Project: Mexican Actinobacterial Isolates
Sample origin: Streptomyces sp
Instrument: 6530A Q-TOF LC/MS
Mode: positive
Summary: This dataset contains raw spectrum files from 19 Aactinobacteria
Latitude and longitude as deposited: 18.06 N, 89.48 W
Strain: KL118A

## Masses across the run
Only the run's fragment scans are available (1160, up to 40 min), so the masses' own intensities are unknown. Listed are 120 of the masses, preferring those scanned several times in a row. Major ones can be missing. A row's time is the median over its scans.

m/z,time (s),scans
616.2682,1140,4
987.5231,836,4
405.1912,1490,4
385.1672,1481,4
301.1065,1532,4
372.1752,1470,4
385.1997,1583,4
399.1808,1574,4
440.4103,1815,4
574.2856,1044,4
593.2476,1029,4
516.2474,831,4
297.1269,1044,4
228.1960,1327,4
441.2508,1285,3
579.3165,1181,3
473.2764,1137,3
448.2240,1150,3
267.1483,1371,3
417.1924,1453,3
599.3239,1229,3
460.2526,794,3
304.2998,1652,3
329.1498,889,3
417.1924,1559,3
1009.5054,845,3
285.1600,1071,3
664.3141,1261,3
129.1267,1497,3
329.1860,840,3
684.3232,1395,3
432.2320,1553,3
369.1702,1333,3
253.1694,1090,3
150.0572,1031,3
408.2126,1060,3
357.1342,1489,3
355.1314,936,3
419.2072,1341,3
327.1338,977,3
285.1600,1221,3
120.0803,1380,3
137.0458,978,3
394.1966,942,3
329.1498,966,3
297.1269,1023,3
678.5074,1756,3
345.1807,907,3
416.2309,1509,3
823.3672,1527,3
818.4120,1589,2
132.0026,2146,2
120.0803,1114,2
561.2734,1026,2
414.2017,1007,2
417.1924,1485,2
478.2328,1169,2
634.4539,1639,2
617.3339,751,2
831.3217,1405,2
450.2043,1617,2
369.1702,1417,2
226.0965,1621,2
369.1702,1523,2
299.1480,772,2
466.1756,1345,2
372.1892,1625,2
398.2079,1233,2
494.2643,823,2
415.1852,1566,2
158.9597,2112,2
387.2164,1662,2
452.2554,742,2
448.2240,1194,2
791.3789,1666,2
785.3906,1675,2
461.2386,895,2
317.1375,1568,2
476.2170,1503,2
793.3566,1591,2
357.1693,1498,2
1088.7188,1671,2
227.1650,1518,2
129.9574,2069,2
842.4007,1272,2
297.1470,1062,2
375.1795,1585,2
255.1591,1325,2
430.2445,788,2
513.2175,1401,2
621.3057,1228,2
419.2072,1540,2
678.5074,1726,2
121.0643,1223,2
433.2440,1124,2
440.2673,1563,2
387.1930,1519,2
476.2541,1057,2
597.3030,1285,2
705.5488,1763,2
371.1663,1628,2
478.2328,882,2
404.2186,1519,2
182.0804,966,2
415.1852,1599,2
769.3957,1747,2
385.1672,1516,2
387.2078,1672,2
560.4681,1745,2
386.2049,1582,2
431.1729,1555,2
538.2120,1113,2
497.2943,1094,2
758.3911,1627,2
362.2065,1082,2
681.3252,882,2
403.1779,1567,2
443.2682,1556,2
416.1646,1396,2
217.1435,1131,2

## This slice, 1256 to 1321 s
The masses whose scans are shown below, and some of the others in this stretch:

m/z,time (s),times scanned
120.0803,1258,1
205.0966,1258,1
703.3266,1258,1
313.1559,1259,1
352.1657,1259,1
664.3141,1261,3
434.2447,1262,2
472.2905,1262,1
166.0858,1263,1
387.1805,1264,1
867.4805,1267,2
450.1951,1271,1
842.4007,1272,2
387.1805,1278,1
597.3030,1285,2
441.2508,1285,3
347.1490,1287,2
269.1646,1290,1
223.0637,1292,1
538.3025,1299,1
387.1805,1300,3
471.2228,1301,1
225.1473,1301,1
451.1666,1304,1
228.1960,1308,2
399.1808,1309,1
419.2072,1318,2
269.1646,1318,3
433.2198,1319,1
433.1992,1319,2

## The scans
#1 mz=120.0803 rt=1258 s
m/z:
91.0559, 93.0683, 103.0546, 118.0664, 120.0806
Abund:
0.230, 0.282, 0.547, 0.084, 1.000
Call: Ion formula C8H10N+; adduct and structure open.
Fragment ions:
  m/z 91.0559 C7H7+
  m/z 93.0683 C7H9+
  m/z 103.0546 C8H7+
  m/z 120.0806 precursor

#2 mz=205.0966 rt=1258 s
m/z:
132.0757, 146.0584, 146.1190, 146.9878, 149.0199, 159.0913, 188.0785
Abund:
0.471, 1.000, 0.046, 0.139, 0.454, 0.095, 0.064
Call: Tentatively Tryptophan, NC(Cc1c[nH]c2ccccc12)C(=O)O (C11H12N2O2, [M+H]+). Some main peaks are unassigned, so the spectrum may be mixed.

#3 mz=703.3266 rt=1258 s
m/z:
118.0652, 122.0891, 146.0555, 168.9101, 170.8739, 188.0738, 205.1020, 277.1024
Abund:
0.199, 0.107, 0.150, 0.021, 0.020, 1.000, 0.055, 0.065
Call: Ion formula probably C40H43N6O6+. This ion alone may not settle the call.

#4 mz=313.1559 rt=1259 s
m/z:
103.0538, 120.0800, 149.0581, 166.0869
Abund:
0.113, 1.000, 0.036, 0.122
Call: Ranked ion formulas (unconfirmed): C18H21N2O3+ 0.70. Top candidate: [M+H]+ of C18H20N2O3. Under C18H21N2O3+: fragments: 166.0869 C9H12NO2+, 120.0800 C8H10N+, 103.0538 C8H7+.

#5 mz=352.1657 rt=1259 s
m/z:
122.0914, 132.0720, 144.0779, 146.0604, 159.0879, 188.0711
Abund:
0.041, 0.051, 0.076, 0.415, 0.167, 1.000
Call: Tentatively H-phe-trp-oh, NC(Cc1ccccc1)C(=O)NC(Cc1c[nH]c2ccccc12)C(=O)O or a related isomer (C20H21N3O3, [M+H]+).
Fragment ions:
  m/z 122.0914 C3H12N3O2+
  m/z 146.0604 C9H8NO+
  m/z 188.0711 C11H10NO2+
Ranked candidates for C20H21N3O3 [M+H]+:
  H-phe-trp-oh, NC(Cc1ccccc1)C(=O)NC(Cc1c[nH]c2ccccc12)C(=O)O: 0.13
  other: 0.87

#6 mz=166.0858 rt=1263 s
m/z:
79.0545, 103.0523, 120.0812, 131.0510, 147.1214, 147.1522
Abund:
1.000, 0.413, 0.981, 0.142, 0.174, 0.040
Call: Best structure, with high confidence: Phenylalanine, NC(Cc1ccccc1)C(=O)O (C9H11NO2, [M+H]+).
Fragment ions:
  m/z 79.0545 C6H7+
  m/z 103.0523 C8H7+
  m/z 120.0812 C8H10N+ phenylalanine immonium
Ranked candidates for C9H11NO2 [M+H]+:
  Phenylalanine, NC(Cc1ccccc1)C(=O)O: 0.90
  other: 0.10

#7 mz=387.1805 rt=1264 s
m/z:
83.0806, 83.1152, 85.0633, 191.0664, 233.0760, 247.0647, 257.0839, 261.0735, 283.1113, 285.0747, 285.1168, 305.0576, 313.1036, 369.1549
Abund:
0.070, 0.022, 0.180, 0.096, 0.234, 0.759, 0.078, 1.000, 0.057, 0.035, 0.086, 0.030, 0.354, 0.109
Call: Ion formula C22H27O6+; adduct and structure open.
Fragment ions:
  m/z 85.0633 C5H9O+
  m/z 261.0735 C14H13O5+
  m/z 283.1113 C21H15O+
  m/z 313.1036 C18H17O5+

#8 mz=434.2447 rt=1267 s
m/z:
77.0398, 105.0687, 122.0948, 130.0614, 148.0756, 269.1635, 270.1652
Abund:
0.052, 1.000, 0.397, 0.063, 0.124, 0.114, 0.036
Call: Ranked ion formulas (unconfirmed): C26H32N3O3+ 0.37.

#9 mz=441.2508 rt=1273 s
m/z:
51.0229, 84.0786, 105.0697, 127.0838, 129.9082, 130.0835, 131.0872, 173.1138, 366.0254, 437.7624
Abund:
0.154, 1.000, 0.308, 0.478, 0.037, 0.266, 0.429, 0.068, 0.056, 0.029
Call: Ion formula probably C24H33N4O4+. This scan alone may not settle the call.

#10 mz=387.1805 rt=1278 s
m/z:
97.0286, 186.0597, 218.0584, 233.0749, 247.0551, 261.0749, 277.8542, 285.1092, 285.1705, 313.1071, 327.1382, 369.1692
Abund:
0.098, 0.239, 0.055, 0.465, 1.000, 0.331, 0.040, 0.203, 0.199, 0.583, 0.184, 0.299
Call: Ion formula probably C22H27O6+. This scan alone may not settle the call. Some main peaks are unassigned, so the spectrum may be mixed.

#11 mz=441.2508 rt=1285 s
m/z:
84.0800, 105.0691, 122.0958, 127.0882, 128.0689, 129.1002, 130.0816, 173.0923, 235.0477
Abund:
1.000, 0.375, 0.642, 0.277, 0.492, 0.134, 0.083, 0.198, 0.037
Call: Likely formula C24H32N4O4 ([M+H]+, ion C24H33N4O4+).
Fragment ions:
  m/z 84.0800 C5H10N+
  m/z 105.0691 C8H9+
  m/z 122.0958 C8H12N+
  m/z 127.0882 C6H11N2O+
  m/z 129.1002 C6H13N2O+
  m/z 173.0923 C7H13N2O3+
Ranked candidates for C24H32N4O4 [M+H]+:
  O=C(NCCCCC(NC(=O)NCCc1ccccc1)C(=O)O)NCCc1ccccc1 (in silico): 0.10
  other: 0.90

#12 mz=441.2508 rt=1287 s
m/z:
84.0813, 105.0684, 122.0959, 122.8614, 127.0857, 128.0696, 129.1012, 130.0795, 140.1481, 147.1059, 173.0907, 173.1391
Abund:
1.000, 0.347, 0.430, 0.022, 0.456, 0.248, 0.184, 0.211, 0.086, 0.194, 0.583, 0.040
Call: Likely formula C24H32N4O4 ([M+H]+, ion C24H33N4O4+).
Fragment ions:
  m/z 84.0813 C5H10N+
  m/z 105.0684 C8H9+
  m/z 122.0959 C8H12N+
  m/z 127.0857 C6H11N2O+
  m/z 128.0696 C6H10NO2+
  m/z 129.1012 C6H13N2O+
  m/z 173.0907 C7H13N2O3+
  m/z 173.1391 C7H17N4O+
Ranked candidates for C24H32N4O4 [M+H]+:
  O=C(NCCCCC(NC(=O)NCCc1ccccc1)C(=O)O)NCCc1ccccc1 (in silico): 0.10
  other: 0.90

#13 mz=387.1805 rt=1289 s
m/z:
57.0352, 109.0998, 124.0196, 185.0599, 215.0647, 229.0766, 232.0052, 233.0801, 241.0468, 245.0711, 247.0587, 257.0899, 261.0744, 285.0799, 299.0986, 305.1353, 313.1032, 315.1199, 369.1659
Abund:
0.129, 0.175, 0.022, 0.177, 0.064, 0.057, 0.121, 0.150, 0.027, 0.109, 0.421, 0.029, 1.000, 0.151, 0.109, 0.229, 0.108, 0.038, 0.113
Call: Ion formula probably C22H27O6+.
Fragment ions:
  m/z 57.0352 C3H5O+
  m/z 109.0998 C8H13+
  m/z 185.0599 C12H9O2+
  m/z 233.0801 C13H13O4+
  m/z 247.0587 C13H11O5+
  m/z 261.0744 C14H13O5+
  m/z 305.1353 C17H21O5+
  m/z 313.1032 C18H17O5+
  m/z 369.1659 C22H25O5+
Ranked candidates for C22H26O6 [M+H]+:
  CCCCCCCC(=O)C1C(=O)OC2(C)C(=O)C(C=O)=C3C=C(C)OC=C3C12: 0.14
  other: 0.86

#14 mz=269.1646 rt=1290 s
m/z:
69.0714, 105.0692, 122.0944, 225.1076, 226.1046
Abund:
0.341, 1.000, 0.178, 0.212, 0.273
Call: Likely 1,3-Diphenethylurea, O=C(NCCc1ccccc1)NCCc1ccccc1 (C17H20N2O, [M+H]+).
Fragment ions:
  m/z 69.0714 C5H9+
  m/z 105.0692 C8H9+
  m/z 122.0944 C8H12N+
Ranked candidates for C17H20N2O [M+H]+:
  1,3-Diphenethylurea, O=C(NCCc1ccccc1)NCCc1ccccc1: 0.83
  other: 0.17

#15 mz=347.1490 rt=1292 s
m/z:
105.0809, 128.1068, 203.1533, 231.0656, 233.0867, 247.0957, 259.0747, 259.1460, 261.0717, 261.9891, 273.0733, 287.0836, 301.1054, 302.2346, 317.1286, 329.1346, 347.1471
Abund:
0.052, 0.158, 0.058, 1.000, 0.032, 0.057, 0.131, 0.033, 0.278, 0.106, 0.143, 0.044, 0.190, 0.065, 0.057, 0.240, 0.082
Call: Neutral losses: H2O to 329.1346, C2H6O to 301.1054.

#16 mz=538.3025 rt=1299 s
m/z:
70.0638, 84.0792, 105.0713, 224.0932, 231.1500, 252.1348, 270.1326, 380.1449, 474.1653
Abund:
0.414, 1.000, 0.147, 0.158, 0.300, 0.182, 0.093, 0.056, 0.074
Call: Small ions: 84.0792 C5H10N+, 70.0638 C4H8N+. Often a marker: 84.0792 (lysine or pipecolate immonium), 70.0638 (proline immonium); isomers are possible.

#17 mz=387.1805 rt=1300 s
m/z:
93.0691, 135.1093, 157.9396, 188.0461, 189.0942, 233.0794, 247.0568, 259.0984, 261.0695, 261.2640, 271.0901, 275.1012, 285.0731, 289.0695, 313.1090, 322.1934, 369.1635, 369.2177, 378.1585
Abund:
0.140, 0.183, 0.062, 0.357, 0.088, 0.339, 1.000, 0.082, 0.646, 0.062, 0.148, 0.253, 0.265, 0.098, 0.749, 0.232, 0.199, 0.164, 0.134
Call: Ion formula probably C22H27O6+. This scan alone may not settle the call.
Fragment ions:
  m/z 93.0691 C7H9+
  m/z 233.0794 C13H13O4+
  m/z 247.0568 C13H11O5+
  m/z 259.0984 C15H15O4+
  m/z 285.0731 C16H13O5+
  m/z 289.0695 C15H13O6+
  m/z 313.1090 C18H17O5+

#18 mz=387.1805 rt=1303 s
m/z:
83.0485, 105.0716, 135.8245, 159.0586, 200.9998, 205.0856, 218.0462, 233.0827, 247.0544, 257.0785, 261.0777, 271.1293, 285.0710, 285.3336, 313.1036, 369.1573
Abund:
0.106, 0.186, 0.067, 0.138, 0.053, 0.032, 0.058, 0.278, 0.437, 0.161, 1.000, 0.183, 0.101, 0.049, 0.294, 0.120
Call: Ion formula probably C22H27O6+.
Fragment ions:
  m/z 83.0485 C5H7O+
  m/z 105.0716 C8H9+
  m/z 233.0827 C13H13O4+
  m/z 257.0785 C15H13O4+
  m/z 261.0777 C14H13O5+
  m/z 271.1293 C17H19O3+
  m/z 313.1036 C18H17O5+
Ranked candidates for C22H26O6 [M+H]+:
  CCCCCCCC(=O)C1C(=O)OC2(C)C(=O)C(C=O)=C3C=C(C)OC=C3C12: 0.08
  CCCCCCCC(=O)C1=C2C(C=O)C3C=C(C)OC=C3C(=O)C2(C)OC1=O (in silico): 0.04
  other: 0.88

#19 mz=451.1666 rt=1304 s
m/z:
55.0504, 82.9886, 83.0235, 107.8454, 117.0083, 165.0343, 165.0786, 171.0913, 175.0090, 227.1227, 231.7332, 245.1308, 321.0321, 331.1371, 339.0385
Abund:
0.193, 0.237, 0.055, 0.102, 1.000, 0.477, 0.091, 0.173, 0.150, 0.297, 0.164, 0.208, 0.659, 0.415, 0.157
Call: Ranked ion formulas (unconfirmed): C16H27N4O11+ 0.12. Small ions: 83.0235 C3H3N2O+.

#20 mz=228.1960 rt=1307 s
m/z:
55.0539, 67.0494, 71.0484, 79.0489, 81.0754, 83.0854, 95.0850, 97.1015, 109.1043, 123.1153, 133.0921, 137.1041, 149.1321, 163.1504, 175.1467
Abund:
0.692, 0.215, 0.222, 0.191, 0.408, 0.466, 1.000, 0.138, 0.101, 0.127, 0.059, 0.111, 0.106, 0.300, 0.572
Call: Ion formula C13H26NO2+; adduct and structure open.
Fragment ions:
  m/z 55.0539 C4H7+
  m/z 71.0484 C4H7O+
  m/z 83.0854 C6H11+
  m/z 95.0850 C7H11+
  m/z 97.1015 C7H13+
  m/z 123.1153 C9H15+
  m/z 149.1321 C11H17+
  m/z 175.1467 C13H19+

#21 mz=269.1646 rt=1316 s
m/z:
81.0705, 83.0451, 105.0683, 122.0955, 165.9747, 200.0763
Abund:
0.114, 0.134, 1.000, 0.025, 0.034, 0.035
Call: Tentatively 1,3-Diphenethylurea, O=C(NCCc1ccccc1)NCCc1ccccc1 or a related isomer (C17H20N2O, [M+H]+).
Fragment ions:
  m/z 81.0705 C6H9+
  m/z 105.0683 C8H9+
Ranked candidates for C17H20N2O [M+H]+:
  1,3-Diphenethylurea, O=C(NCCc1ccccc1)NCCc1ccccc1: 0.26
  other: 0.74

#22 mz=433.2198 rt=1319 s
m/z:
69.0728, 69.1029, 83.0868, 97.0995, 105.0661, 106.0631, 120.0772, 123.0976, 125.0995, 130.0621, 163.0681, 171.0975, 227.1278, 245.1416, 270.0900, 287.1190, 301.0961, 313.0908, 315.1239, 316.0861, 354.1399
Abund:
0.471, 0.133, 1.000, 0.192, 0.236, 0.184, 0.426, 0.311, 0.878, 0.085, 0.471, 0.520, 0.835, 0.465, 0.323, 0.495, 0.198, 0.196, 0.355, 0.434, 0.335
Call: Small ions: 97.0995 C7H13+, 83.0868 C6H11+.

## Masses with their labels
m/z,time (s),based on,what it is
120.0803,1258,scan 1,C8H10N+
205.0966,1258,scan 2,"tentatively Tryptophan, C11H12N2O2 [M+H]+ (the spectrum may be mixed)"
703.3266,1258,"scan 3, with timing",probably [2M+H]+ of the molecule that gives 352.1657 (tentatively H-phe-trp-oh or an isomer)
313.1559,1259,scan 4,not assigned
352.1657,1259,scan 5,"tentatively H-phe-trp-oh or an isomer, C20H21N3O3 [M+H]+"
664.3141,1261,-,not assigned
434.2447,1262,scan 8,not assigned
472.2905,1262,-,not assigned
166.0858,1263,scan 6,"Phenylalanine, C9H11NO2 [M+H]+"
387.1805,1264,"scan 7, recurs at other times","C22H27O6+ (perhaps background, or a peak's tail)"
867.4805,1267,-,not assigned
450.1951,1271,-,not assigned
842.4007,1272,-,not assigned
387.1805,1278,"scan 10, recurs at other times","tentatively C22H27O6+ (the spectrum may be mixed) (perhaps background, or a peak's tail)"
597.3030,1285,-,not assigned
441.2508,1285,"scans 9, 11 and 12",probably C24H32N4O4 [M+H]+
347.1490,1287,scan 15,not assigned
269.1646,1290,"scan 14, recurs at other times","likely 1,3-Diphenethylurea, C17H20N2O [M+H]+ (perhaps background, or a peak's tail)"
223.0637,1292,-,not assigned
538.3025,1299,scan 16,not assigned
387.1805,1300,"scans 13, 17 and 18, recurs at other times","tentatively C22H27O6+ (perhaps background, or a peak's tail)"
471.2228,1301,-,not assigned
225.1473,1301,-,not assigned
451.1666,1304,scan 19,not assigned
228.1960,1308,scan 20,C13H26NO2+
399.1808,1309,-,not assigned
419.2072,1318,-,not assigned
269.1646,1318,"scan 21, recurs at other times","tentatively 1,3-Diphenethylurea or an isomer, C17H20N2O [M+H]+ (perhaps background, or a peak's tail)"
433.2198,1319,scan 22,not assigned
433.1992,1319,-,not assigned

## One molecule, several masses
- At 1259 s, 2 masses probably come from one molecule, tentatively H-phe-trp-oh or an isomer (C20H21N3O3): 352.1657 [M+H]+ and 703.3266 [2M+H]+.